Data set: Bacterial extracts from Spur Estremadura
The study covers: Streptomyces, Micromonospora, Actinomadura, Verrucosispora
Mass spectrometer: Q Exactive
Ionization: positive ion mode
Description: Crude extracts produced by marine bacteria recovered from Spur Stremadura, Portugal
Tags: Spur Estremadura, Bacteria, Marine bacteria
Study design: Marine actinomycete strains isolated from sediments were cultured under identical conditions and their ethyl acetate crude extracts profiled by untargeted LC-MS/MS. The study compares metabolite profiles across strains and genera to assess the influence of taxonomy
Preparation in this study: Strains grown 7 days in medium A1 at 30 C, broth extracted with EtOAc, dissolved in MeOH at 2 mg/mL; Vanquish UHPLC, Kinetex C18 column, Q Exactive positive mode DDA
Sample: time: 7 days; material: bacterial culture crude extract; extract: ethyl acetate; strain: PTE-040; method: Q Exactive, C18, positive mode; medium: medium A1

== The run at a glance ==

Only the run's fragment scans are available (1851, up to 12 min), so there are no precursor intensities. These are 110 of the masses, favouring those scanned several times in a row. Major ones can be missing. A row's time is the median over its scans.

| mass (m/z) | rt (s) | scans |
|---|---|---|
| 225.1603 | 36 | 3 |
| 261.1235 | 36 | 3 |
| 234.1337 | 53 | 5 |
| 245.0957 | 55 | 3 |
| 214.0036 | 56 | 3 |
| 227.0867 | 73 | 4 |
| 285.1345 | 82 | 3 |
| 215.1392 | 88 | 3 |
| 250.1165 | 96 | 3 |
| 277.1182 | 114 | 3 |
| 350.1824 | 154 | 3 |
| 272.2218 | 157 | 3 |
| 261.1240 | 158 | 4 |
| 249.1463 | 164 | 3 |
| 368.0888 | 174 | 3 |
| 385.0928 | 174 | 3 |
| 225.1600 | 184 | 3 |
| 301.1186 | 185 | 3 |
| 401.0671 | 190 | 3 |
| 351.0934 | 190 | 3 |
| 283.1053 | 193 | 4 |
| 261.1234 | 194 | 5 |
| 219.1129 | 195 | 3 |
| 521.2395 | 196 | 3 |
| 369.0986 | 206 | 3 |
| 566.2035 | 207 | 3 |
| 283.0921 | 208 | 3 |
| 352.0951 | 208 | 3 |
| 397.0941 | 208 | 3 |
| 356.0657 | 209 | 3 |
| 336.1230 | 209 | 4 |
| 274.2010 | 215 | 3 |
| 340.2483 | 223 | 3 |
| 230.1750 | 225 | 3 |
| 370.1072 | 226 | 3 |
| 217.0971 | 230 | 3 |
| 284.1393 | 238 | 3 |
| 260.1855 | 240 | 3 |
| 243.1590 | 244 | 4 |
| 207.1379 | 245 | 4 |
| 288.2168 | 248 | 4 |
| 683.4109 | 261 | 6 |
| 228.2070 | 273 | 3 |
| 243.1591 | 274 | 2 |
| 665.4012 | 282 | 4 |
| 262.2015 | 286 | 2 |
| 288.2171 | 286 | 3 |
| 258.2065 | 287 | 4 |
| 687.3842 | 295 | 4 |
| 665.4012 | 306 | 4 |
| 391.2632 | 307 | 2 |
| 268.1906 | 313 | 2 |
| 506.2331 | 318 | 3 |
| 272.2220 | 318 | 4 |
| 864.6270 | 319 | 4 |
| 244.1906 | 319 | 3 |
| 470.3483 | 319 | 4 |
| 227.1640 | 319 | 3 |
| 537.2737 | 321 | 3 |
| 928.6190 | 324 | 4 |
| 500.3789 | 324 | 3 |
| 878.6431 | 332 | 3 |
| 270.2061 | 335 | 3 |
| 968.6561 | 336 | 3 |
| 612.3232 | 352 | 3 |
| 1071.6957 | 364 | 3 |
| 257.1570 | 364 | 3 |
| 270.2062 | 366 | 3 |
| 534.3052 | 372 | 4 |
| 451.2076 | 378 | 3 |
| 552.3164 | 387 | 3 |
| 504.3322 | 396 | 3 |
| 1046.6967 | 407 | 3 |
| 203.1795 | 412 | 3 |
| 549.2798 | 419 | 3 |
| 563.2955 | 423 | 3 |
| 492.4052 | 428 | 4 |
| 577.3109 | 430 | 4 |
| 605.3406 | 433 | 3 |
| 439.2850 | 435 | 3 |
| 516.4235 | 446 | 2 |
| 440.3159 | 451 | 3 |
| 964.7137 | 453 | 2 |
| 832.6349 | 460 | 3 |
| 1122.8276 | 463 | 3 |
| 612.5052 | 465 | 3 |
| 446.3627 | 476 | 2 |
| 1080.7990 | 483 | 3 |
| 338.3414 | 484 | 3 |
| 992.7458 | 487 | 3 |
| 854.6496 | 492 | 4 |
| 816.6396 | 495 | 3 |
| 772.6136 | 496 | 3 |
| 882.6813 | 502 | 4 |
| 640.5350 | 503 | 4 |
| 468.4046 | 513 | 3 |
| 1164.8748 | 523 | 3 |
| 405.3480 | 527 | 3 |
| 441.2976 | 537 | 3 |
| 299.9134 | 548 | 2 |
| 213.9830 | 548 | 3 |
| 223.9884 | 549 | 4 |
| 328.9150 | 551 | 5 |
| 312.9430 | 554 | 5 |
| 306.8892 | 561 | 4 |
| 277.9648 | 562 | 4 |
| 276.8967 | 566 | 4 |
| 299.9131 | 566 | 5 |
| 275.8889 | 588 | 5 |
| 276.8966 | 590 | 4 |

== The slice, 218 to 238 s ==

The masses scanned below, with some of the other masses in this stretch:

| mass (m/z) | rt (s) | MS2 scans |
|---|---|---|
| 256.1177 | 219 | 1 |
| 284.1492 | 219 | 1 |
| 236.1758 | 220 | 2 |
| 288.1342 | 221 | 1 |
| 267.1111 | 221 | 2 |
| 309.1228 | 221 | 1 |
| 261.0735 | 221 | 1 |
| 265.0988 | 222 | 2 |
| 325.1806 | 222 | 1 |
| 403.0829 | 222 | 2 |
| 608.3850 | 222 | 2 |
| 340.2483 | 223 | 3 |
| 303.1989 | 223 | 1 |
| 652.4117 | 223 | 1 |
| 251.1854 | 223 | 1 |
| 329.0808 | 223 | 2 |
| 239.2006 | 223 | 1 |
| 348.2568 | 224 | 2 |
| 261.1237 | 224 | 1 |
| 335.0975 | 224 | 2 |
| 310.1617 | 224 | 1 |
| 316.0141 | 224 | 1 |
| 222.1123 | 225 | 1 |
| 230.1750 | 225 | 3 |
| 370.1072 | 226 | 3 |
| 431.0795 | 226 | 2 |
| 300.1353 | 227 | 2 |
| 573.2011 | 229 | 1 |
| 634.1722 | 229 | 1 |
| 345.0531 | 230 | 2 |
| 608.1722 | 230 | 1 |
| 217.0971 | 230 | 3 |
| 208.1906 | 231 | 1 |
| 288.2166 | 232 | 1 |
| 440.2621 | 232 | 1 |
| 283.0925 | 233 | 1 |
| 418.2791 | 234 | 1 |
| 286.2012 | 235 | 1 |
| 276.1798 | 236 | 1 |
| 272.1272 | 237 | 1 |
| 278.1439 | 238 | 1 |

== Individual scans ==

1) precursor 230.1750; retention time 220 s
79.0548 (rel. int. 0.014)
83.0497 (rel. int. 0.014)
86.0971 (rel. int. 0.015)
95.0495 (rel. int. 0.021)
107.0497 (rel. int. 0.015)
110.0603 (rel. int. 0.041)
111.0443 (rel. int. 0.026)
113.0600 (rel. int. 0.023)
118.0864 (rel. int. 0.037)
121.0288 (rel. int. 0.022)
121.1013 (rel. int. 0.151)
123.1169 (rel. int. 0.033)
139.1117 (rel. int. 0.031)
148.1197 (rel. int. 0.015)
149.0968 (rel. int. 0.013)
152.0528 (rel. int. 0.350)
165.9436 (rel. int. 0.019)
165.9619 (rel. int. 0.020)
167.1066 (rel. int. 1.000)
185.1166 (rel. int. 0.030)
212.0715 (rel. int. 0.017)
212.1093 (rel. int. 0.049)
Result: Ion C12H24NO3+, likely [M+NH4]+ of C12H20O3; structure open. Estimated probability 0.96.
Peak formulas, by exact mass:
- 121.1013 = C9H13+
- 167.1066 = C10H15O2+

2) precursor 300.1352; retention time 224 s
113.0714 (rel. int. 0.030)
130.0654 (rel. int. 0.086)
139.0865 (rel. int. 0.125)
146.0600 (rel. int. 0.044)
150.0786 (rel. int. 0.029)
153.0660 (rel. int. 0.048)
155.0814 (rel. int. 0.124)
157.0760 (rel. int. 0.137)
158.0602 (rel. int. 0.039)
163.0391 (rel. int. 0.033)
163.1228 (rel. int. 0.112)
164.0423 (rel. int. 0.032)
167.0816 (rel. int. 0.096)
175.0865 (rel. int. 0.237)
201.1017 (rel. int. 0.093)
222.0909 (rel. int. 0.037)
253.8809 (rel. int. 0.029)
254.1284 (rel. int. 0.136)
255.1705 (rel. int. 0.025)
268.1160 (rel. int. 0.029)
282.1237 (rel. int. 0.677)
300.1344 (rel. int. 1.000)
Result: Best ion formula, uncertain: C16H18N3O3+. Estimated probability 0.80.
Peak formulas, by exact mass:
- 113.0714 = C5H9N2O+
- 130.0654 = C9H8N+
- 139.0865 = C7H11N2O+
- 146.0600 = C9H8NO+
- 153.0660 = C7H9N2O2+
- 155.0814 = C7H11N2O2+
- 157.0760 = C10H9N2+
- 158.0602 = C10H8NO+
- 163.0391 = C9H7O3+
- 163.1228 = C10H15N2+
- 167.0816 = C8H11N2O2+
- 175.0865 = C10H11N2O+
- 201.1017 = C12H13N2O+ (C4H5NO2 lost)
- 222.0909 = C15H12NO+ (CH6N2O2 lost)
- 254.1284 = C15H16N3O+ (CH2O2 lost)
- 282.1237 = C16H16N3O2+ (H2O lost)
- 300.1344 = precursor

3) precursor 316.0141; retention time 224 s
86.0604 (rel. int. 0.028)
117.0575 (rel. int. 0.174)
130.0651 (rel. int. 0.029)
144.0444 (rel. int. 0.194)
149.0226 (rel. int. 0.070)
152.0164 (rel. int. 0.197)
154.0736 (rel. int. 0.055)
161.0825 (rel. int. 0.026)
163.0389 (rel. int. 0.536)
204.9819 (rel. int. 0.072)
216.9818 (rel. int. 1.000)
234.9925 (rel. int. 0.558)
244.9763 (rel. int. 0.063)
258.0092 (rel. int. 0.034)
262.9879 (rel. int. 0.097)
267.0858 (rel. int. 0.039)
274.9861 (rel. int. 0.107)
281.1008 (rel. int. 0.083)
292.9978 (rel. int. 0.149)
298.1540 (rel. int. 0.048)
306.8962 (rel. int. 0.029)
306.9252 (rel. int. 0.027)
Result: Reads as calcium adduct ion (CaC10H13N2O5Cl+). Estimated probability 0.54.

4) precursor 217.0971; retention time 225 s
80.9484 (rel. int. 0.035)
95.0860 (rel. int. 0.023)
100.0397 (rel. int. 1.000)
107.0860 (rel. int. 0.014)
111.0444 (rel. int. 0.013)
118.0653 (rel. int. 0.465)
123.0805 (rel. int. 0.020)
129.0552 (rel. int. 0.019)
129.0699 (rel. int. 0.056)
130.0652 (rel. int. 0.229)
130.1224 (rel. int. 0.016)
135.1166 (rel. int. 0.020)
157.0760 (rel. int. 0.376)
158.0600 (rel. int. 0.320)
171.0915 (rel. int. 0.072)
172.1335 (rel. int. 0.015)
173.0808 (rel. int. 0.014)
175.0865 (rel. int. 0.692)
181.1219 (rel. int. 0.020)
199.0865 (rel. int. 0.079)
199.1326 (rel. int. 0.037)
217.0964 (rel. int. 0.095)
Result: Ion formula C12H13N2O2+; adduct and structure open. Estimated probability 1.00.
Peak formulas, by exact mass:
- 100.0397 = C4H6NO2+
- 118.0653 = C8H8N+ (C4H5NO2 lost)
- 129.0699 = C10H9+ (C2H4N2O2 lost)
- 130.0652 = C9H8N+ (C3H5NO2 lost)
- 157.0760 = C10H9N2+ (C2H4O2 lost)
- 158.0600 = C10H8NO+ (C2H5NO lost)
- 171.0915 = C11H11N2+ (CH2O2 lost)
- 175.0865 = C10H11N2O+ (C2H2O lost)
- 199.0865 = C12H11N2O+ (H2O lost)
- 217.0964 = precursor

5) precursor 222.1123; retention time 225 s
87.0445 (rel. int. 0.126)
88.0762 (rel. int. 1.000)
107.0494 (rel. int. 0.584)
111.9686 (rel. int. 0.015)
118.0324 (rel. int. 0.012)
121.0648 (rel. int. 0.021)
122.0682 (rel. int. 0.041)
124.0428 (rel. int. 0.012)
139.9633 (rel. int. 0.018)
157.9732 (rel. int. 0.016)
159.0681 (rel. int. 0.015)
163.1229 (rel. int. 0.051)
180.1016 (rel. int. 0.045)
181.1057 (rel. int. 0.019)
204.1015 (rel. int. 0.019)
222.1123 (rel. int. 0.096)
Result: Ion formula C12H16NO3+; adduct and structure open. Estimated probability 0.99. Likely class: Benzene and substituted derivatives.
Peak formulas, by exact mass:
- 87.0445 = C4H7O2+
- 88.0762 = C4H10NO+
- 107.0494 = C7H7O+
- 180.1016 = C10H14NO2+ (C2H2O lost)
- 222.1123 = precursor

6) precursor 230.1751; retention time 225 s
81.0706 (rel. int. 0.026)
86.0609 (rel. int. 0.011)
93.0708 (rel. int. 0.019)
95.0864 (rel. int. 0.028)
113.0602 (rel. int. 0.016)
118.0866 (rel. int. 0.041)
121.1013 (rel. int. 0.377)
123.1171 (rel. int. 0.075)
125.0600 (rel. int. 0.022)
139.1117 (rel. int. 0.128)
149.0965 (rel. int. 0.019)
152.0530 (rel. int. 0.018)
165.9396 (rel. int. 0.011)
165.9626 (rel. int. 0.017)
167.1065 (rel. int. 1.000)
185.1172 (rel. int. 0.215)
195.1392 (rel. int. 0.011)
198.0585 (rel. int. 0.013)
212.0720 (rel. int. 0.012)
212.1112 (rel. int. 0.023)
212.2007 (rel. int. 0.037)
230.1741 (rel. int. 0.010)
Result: Ion C12H24NO3+, likely [M+NH4]+ of C12H20O3; structure open. Estimated probability 0.98.
Peak formulas, by exact mass:
- 121.1013 = C9H13+
- 123.1171 = C9H15+
- 139.1117 = C9H15O+ (C3H9NO2 lost)
- 167.1065 = C10H15O2+
- 185.1172 = C10H17O3+ (C2H7N lost)
- 230.1741 = precursor

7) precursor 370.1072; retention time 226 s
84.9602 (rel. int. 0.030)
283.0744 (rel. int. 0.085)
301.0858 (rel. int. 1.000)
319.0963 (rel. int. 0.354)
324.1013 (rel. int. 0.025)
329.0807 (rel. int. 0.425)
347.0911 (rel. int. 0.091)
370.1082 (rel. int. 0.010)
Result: Formula only (level 4): ion C23H16NO4+; adduct uncertain.
Peak formulas, by exact mass:
- 283.0744 = C20H11O2+ (C3H5NO2 lost)
- 301.0858 = C20H13O3+ (C3H3NO lost)
- 329.0807 = C21H13O4+ (C2H3N lost)
- 370.1082 = precursor

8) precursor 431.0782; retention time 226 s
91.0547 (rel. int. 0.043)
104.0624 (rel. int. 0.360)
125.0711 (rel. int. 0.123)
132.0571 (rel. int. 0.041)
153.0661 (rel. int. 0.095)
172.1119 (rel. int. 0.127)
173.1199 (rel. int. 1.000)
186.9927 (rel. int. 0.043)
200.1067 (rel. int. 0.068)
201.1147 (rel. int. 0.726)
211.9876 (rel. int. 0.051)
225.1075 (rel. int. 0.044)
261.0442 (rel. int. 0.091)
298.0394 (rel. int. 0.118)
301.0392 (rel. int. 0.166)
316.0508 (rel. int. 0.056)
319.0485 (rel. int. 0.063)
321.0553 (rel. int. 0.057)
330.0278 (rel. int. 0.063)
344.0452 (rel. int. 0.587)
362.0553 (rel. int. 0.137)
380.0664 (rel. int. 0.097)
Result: Low-mass fragments fit 172.1119 C12H14N+, 153.0661 C7H9N2O2+, 125.0711 C6H9N2O+. No formula scored well. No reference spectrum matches.

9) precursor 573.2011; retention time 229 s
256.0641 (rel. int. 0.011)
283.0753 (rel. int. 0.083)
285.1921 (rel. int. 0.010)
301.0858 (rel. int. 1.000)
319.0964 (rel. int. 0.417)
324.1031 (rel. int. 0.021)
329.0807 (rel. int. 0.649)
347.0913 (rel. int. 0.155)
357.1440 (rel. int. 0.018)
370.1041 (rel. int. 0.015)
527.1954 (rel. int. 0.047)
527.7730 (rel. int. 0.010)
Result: Formula candidates: C27H33N4O8S+ 0.35. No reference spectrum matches.

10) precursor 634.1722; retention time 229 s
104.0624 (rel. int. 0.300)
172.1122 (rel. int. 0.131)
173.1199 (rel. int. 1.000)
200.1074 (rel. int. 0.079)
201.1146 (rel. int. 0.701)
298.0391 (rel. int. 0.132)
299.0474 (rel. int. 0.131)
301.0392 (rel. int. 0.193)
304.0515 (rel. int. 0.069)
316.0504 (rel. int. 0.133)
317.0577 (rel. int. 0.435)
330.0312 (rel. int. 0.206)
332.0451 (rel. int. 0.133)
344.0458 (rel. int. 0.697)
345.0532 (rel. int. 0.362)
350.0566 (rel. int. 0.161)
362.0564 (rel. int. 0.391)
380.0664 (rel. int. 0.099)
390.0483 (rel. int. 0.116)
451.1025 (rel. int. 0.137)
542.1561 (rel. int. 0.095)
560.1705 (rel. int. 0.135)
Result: Losses from the precursor: C2H2O3 to 560.1705. Low-mass fragments fit 172.1122 C12H14N+. Formula candidates: C24H32N3O17+ 0.10. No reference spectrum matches.

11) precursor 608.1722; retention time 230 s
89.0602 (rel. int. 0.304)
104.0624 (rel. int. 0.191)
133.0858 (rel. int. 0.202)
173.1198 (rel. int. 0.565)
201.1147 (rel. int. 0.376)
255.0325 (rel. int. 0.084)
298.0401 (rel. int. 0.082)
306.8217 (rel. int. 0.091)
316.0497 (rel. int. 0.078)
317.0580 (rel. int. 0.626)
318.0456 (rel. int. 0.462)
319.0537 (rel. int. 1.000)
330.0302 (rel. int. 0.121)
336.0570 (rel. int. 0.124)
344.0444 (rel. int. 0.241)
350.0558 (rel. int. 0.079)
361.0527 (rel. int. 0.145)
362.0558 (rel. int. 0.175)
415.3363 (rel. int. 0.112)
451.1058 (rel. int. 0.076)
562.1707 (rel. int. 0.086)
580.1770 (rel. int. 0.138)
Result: Losses from the precursor: CO to 580.1770. Formula candidates: C26H30N3O14+ 0.73. The first would be C26H29N3O14 as [M+H]+. Under C26H30N3O14+: assigned product ions: 580.1770 C25H30N3O13+, 362.0558 C9H16NO14+, 350.0558 C8H16NO14+, 336.0570 C11H14NO11+, 318.0456 C11H12NO10+, 133.0858 C6H13O3+, 89.0602 C4H9O2+. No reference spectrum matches.

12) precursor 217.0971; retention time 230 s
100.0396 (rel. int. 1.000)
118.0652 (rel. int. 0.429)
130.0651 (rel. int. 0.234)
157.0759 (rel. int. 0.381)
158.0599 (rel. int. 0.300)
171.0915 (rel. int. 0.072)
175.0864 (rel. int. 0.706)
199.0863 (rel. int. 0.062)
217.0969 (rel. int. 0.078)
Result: Ion formula C12H13N2O2+; adduct and structure open. Estimated probability 1.00.
Peak formulas, by exact mass:
- 100.0396 = C4H6NO2+
- 118.0652 = C8H8N+ (C4H5NO2 lost)
- 130.0651 = C9H8N+ (C3H5NO2 lost)
- 157.0759 = C10H9N2+ (C2H4O2 lost)
- 158.0599 = C10H8NO+ (C2H5NO lost)
- 171.0915 = C11H11N2+ (CH2O2 lost)
- 175.0864 = C10H11N2O+ (C2H2O lost)
- 199.0863 = C12H11N2O+ (H2O lost)
- 217.0969 = precursor

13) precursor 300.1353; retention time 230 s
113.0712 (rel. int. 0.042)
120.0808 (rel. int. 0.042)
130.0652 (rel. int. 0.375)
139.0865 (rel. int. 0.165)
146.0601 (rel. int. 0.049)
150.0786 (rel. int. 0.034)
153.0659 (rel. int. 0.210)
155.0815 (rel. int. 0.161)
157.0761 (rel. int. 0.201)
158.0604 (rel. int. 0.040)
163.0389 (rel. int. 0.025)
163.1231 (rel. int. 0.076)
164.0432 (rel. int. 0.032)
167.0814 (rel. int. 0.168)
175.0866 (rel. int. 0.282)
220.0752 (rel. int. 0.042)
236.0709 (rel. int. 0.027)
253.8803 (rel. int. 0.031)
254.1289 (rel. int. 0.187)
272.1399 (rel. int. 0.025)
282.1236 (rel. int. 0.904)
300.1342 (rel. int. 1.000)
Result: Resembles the [M+H]+ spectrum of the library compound (CC(C)CC1NC(=O)C2CC3(O)c4ccccc4NC3N2C1=O, m/z 316.1656); the precursor differs by -CH4. That gives C16H17N3O3 ([M+H]+). The formula is firmer than the structure.
Peak formulas, by exact mass:
- 120.0808 = C8H10N+
- 130.0652 = C9H8N+
- 139.0865 = C7H11N2O+
- 146.0601 = C9H8NO+
- 155.0815 = C7H11N2O2+
- 157.0761 = C10H9N2+
- 158.0604 = C10H8NO+
- 167.0814 = C8H11N2O2+
- 175.0866 = C10H11N2O+
- 254.1289 = C15H16N3O+ (CH2O2 lost)
- 272.1399 = C15H18N3O2+ (CO lost)
- 282.1236 = C16H16N3O2+ (H2O lost)
- 300.1342 = precursor

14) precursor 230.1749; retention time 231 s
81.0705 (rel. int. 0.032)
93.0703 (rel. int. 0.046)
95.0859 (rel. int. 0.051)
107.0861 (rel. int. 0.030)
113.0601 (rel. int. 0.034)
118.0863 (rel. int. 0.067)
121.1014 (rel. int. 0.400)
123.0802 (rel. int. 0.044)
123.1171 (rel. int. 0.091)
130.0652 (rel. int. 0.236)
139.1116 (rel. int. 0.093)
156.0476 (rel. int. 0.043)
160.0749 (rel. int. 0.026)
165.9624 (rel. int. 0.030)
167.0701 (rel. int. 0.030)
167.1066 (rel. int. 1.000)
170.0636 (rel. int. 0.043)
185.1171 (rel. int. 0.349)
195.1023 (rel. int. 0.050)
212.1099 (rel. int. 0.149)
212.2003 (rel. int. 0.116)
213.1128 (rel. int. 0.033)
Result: Ion C12H24NO3+, likely [M+NH4]+ of C12H20O3; structure open. Estimated probability 0.95.
Peak formulas, by exact mass:
- 93.0703 = C7H9+
- 95.0859 = C7H11+
- 121.1014 = C9H13+
- 123.0802 = C8H11O+
- 123.1171 = C9H15+
- 139.1116 = C9H15O+ (C3H9NO2 lost)
- 167.1066 = C10H15O2+
- 185.1171 = C10H17O3+ (C2H7N lost)

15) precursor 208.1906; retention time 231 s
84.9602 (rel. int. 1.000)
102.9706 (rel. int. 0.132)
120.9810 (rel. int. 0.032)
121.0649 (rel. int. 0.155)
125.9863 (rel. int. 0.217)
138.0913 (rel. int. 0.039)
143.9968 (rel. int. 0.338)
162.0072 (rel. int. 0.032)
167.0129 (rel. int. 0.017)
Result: Best ion formula, uncertain: C10H26NO3+. The call may need more than this one scan. Some main peaks are unassigned, so the spectrum may be mixed.

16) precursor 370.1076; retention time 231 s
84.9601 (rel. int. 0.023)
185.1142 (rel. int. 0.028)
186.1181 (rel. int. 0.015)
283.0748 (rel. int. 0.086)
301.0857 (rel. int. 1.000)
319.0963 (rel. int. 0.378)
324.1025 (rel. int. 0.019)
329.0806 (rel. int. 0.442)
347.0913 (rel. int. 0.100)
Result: Level 4: C23H16NO4+.
Peak formulas, by exact mass:
- 283.0748 = C20H11O2+ (C3H5NO2 lost)
- 301.0857 = C20H13O3+ (C3H3NO lost)
- 329.0806 = C21H13O4+ (C2H3N lost)

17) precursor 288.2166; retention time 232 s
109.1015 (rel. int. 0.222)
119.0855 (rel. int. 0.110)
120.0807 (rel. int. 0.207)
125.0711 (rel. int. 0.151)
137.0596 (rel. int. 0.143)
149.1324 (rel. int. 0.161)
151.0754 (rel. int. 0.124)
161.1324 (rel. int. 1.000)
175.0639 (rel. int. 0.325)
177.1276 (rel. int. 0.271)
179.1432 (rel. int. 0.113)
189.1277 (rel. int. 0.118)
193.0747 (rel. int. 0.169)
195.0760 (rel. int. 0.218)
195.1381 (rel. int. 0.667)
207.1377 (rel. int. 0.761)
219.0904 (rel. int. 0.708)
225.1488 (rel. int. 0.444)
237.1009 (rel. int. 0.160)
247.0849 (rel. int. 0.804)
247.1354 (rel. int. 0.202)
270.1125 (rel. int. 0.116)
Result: Ion formula C15H30NO4+; adduct and structure open. Estimated probability 0.99.
Peak formulas, by exact mass:
- 109.1015 = C8H13+
- 119.0855 = C9H11+
- 137.0596 = C8H9O2+
- 149.1324 = C11H17+
- 151.0754 = C9H11O2+
- 161.1324 = C12H17+
- 177.1276 = C12H17O+
- 179.1432 = C12H19O+
- 189.1277 = C13H17O+
- 195.1381 = C12H19O2+
- 207.1377 = C13H19O2+
- 225.1488 = C13H21O3+

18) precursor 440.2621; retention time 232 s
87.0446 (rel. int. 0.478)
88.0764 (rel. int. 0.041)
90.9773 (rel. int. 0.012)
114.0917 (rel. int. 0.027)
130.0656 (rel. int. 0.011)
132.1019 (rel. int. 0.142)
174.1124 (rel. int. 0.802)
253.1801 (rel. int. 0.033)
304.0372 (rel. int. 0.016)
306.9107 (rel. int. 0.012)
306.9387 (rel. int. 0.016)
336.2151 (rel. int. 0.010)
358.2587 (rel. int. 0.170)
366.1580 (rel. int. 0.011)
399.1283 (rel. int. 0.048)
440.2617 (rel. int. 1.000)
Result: Ion C21H39NNaO7+, likely [M+Na]+ of C21H39NO7; structure open. Another ion of the same compound would help confirm this. Estimated probability 0.71.
Peak formulas, by exact mass:
- 87.0446 = C4H7O2+
- 88.0764 = C4H10NO+
- 132.1019 = C6H14NO2+
- 174.1124 = C8H16NO3+
- 253.1801 = C15H25O3+
- 358.2587 = C19H36NO5+ (C2H3NaO2 lost)
- 440.2617 = precursor

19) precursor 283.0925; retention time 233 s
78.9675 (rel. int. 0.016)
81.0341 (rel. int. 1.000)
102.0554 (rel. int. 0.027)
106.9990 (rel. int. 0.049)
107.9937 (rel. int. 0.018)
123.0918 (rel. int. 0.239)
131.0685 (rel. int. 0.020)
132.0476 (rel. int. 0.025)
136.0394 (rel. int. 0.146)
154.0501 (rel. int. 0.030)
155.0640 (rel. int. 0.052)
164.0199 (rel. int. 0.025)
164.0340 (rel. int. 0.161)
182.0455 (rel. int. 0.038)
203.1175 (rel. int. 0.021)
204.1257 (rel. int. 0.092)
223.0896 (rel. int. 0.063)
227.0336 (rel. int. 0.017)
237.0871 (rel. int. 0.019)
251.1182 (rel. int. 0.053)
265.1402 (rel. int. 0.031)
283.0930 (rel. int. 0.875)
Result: Ion C12H15N2O6+, likely [M+H]+ of C12H14N2O6; structure open. Estimated probability 0.83.
Peak formulas, by exact mass:
- 81.0341 = C5H5O+
- 123.0918 = C7H11N2+
- 136.0394 = C7H6NO2+
- 164.0340 = C8H6NO3+
- 283.0930 = precursor

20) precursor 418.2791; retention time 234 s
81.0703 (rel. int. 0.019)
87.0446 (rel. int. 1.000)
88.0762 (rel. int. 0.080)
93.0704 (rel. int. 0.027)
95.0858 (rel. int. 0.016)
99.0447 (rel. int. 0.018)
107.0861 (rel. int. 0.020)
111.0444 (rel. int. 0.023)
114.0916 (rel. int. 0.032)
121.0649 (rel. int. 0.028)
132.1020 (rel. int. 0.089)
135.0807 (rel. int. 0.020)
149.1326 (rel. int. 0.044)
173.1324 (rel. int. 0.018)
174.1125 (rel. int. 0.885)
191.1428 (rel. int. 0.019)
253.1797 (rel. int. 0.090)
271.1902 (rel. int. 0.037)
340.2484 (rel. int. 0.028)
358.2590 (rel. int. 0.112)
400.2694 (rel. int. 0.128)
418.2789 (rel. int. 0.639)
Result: Comes out with scan 18, and together they fit one molecule, C21H39NO7, as [M+Na]+ there and [M+H]+ here. The ion is then C21H40NO7+.
Peak formulas, by exact mass:
- 87.0446 = C4H7O2+
- 88.0762 = C4H10NO+
- 132.1020 = C6H14NO2+
- 149.1326 = C11H17+
- 174.1125 = C8H16NO3+
- 253.1797 = C15H25O3+
- 358.2590 = C19H36NO5+ (C2H4O2 lost)
- 400.2694 = C21H38NO6+ (H2O lost)
- 418.2789 = precursor

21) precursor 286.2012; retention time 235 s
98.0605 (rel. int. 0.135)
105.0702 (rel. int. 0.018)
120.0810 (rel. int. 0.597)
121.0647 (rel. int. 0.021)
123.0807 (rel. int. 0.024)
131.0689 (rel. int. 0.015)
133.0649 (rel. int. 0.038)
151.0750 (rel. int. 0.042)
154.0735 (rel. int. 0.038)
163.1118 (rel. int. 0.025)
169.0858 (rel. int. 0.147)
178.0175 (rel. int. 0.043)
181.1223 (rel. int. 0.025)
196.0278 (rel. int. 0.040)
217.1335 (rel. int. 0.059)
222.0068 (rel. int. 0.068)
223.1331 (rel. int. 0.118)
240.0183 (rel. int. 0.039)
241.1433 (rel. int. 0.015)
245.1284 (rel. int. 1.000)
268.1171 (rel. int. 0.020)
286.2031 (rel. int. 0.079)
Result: Ion formula C15H28NO4+; adduct and structure open. This scan alone may not settle the call. Some main peaks are unassigned, so the spectrum may be mixed.

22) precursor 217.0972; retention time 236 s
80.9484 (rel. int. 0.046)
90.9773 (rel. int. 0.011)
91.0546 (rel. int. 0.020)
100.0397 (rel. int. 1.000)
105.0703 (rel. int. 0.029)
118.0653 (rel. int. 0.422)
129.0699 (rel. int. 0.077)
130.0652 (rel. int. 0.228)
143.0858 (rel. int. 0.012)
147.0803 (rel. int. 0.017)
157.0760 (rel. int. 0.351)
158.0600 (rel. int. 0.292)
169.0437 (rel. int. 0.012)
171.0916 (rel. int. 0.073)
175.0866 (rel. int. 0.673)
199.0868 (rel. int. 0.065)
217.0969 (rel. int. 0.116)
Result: Ion formula C12H13N2O2+; adduct and structure open. Estimated probability 1.00. Likely class: Indoles and derivatives.
Peak formulas, by exact mass:
- 100.0397 = C4H6NO2+
- 118.0653 = C8H8N+ (C4H5NO2 lost)
- 129.0699 = C10H9+ (C2H4N2O2 lost)
- 130.0652 = C9H8N+ (C3H5NO2 lost)
- 157.0760 = C10H9N2+ (C2H4O2 lost)
- 158.0600 = C10H8NO+ (C2H5NO lost)
- 171.0916 = C11H11N2+ (CH2O2 lost)
- 175.0866 = C10H11N2O+ (C2H2O lost)
- 199.0868 = C12H11N2O+ (H2O lost)
- 217.0969 = precursor

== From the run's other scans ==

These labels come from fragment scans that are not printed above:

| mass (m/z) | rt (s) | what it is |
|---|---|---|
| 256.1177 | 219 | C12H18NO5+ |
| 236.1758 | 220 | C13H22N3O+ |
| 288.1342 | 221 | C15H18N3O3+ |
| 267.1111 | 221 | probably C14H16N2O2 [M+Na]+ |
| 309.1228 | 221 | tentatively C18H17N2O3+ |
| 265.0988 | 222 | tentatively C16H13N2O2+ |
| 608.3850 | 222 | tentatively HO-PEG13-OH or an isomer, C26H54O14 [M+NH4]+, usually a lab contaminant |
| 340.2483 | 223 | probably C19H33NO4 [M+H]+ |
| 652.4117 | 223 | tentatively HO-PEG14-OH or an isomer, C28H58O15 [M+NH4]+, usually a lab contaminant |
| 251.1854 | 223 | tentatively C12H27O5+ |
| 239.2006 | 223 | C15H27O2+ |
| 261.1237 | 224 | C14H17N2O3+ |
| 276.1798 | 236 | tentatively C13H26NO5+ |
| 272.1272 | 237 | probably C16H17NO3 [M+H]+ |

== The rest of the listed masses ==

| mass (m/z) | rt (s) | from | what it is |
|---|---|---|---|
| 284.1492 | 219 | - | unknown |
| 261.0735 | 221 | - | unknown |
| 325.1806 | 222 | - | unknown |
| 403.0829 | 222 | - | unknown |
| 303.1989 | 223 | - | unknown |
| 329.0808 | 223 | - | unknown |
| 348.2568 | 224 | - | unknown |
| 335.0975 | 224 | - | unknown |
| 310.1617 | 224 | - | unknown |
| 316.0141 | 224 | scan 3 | probably a calcium adduct ion |
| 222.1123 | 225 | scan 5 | C12H16NO3+ |
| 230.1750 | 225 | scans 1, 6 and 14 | probably C12H20O3 [M+NH4]+ |
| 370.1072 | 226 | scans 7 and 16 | C23H16NO4+ |
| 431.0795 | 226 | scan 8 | unknown |
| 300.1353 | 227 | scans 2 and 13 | probably C16H17N3O3 [M+H]+ |
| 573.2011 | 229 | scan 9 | unknown |
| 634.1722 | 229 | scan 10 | unknown |
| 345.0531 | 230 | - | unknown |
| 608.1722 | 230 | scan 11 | unknown |
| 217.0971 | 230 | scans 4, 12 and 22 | C12H13N2O2+ |
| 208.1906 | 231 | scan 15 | tentatively C10H26NO3+ (the spectrum may be mixed) |
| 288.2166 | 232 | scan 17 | C15H30NO4+ |
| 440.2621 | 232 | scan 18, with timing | probably [M+Na]+ of the molecule that gives 418.2791 (C21H39NO7) |
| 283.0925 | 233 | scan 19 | probably C12H14N2O6 [M+H]+ |
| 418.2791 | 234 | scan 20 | probably C21H39NO7 [M+H]+ |
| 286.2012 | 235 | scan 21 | probably C15H28NO4+ (the spectrum may be mixed) |
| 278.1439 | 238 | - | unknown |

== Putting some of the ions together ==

- At 234 s, 2 masses probably come from one molecule, C21H39NO7: 418.2791 [M+H]+ and 440.2621 [M+Na]+.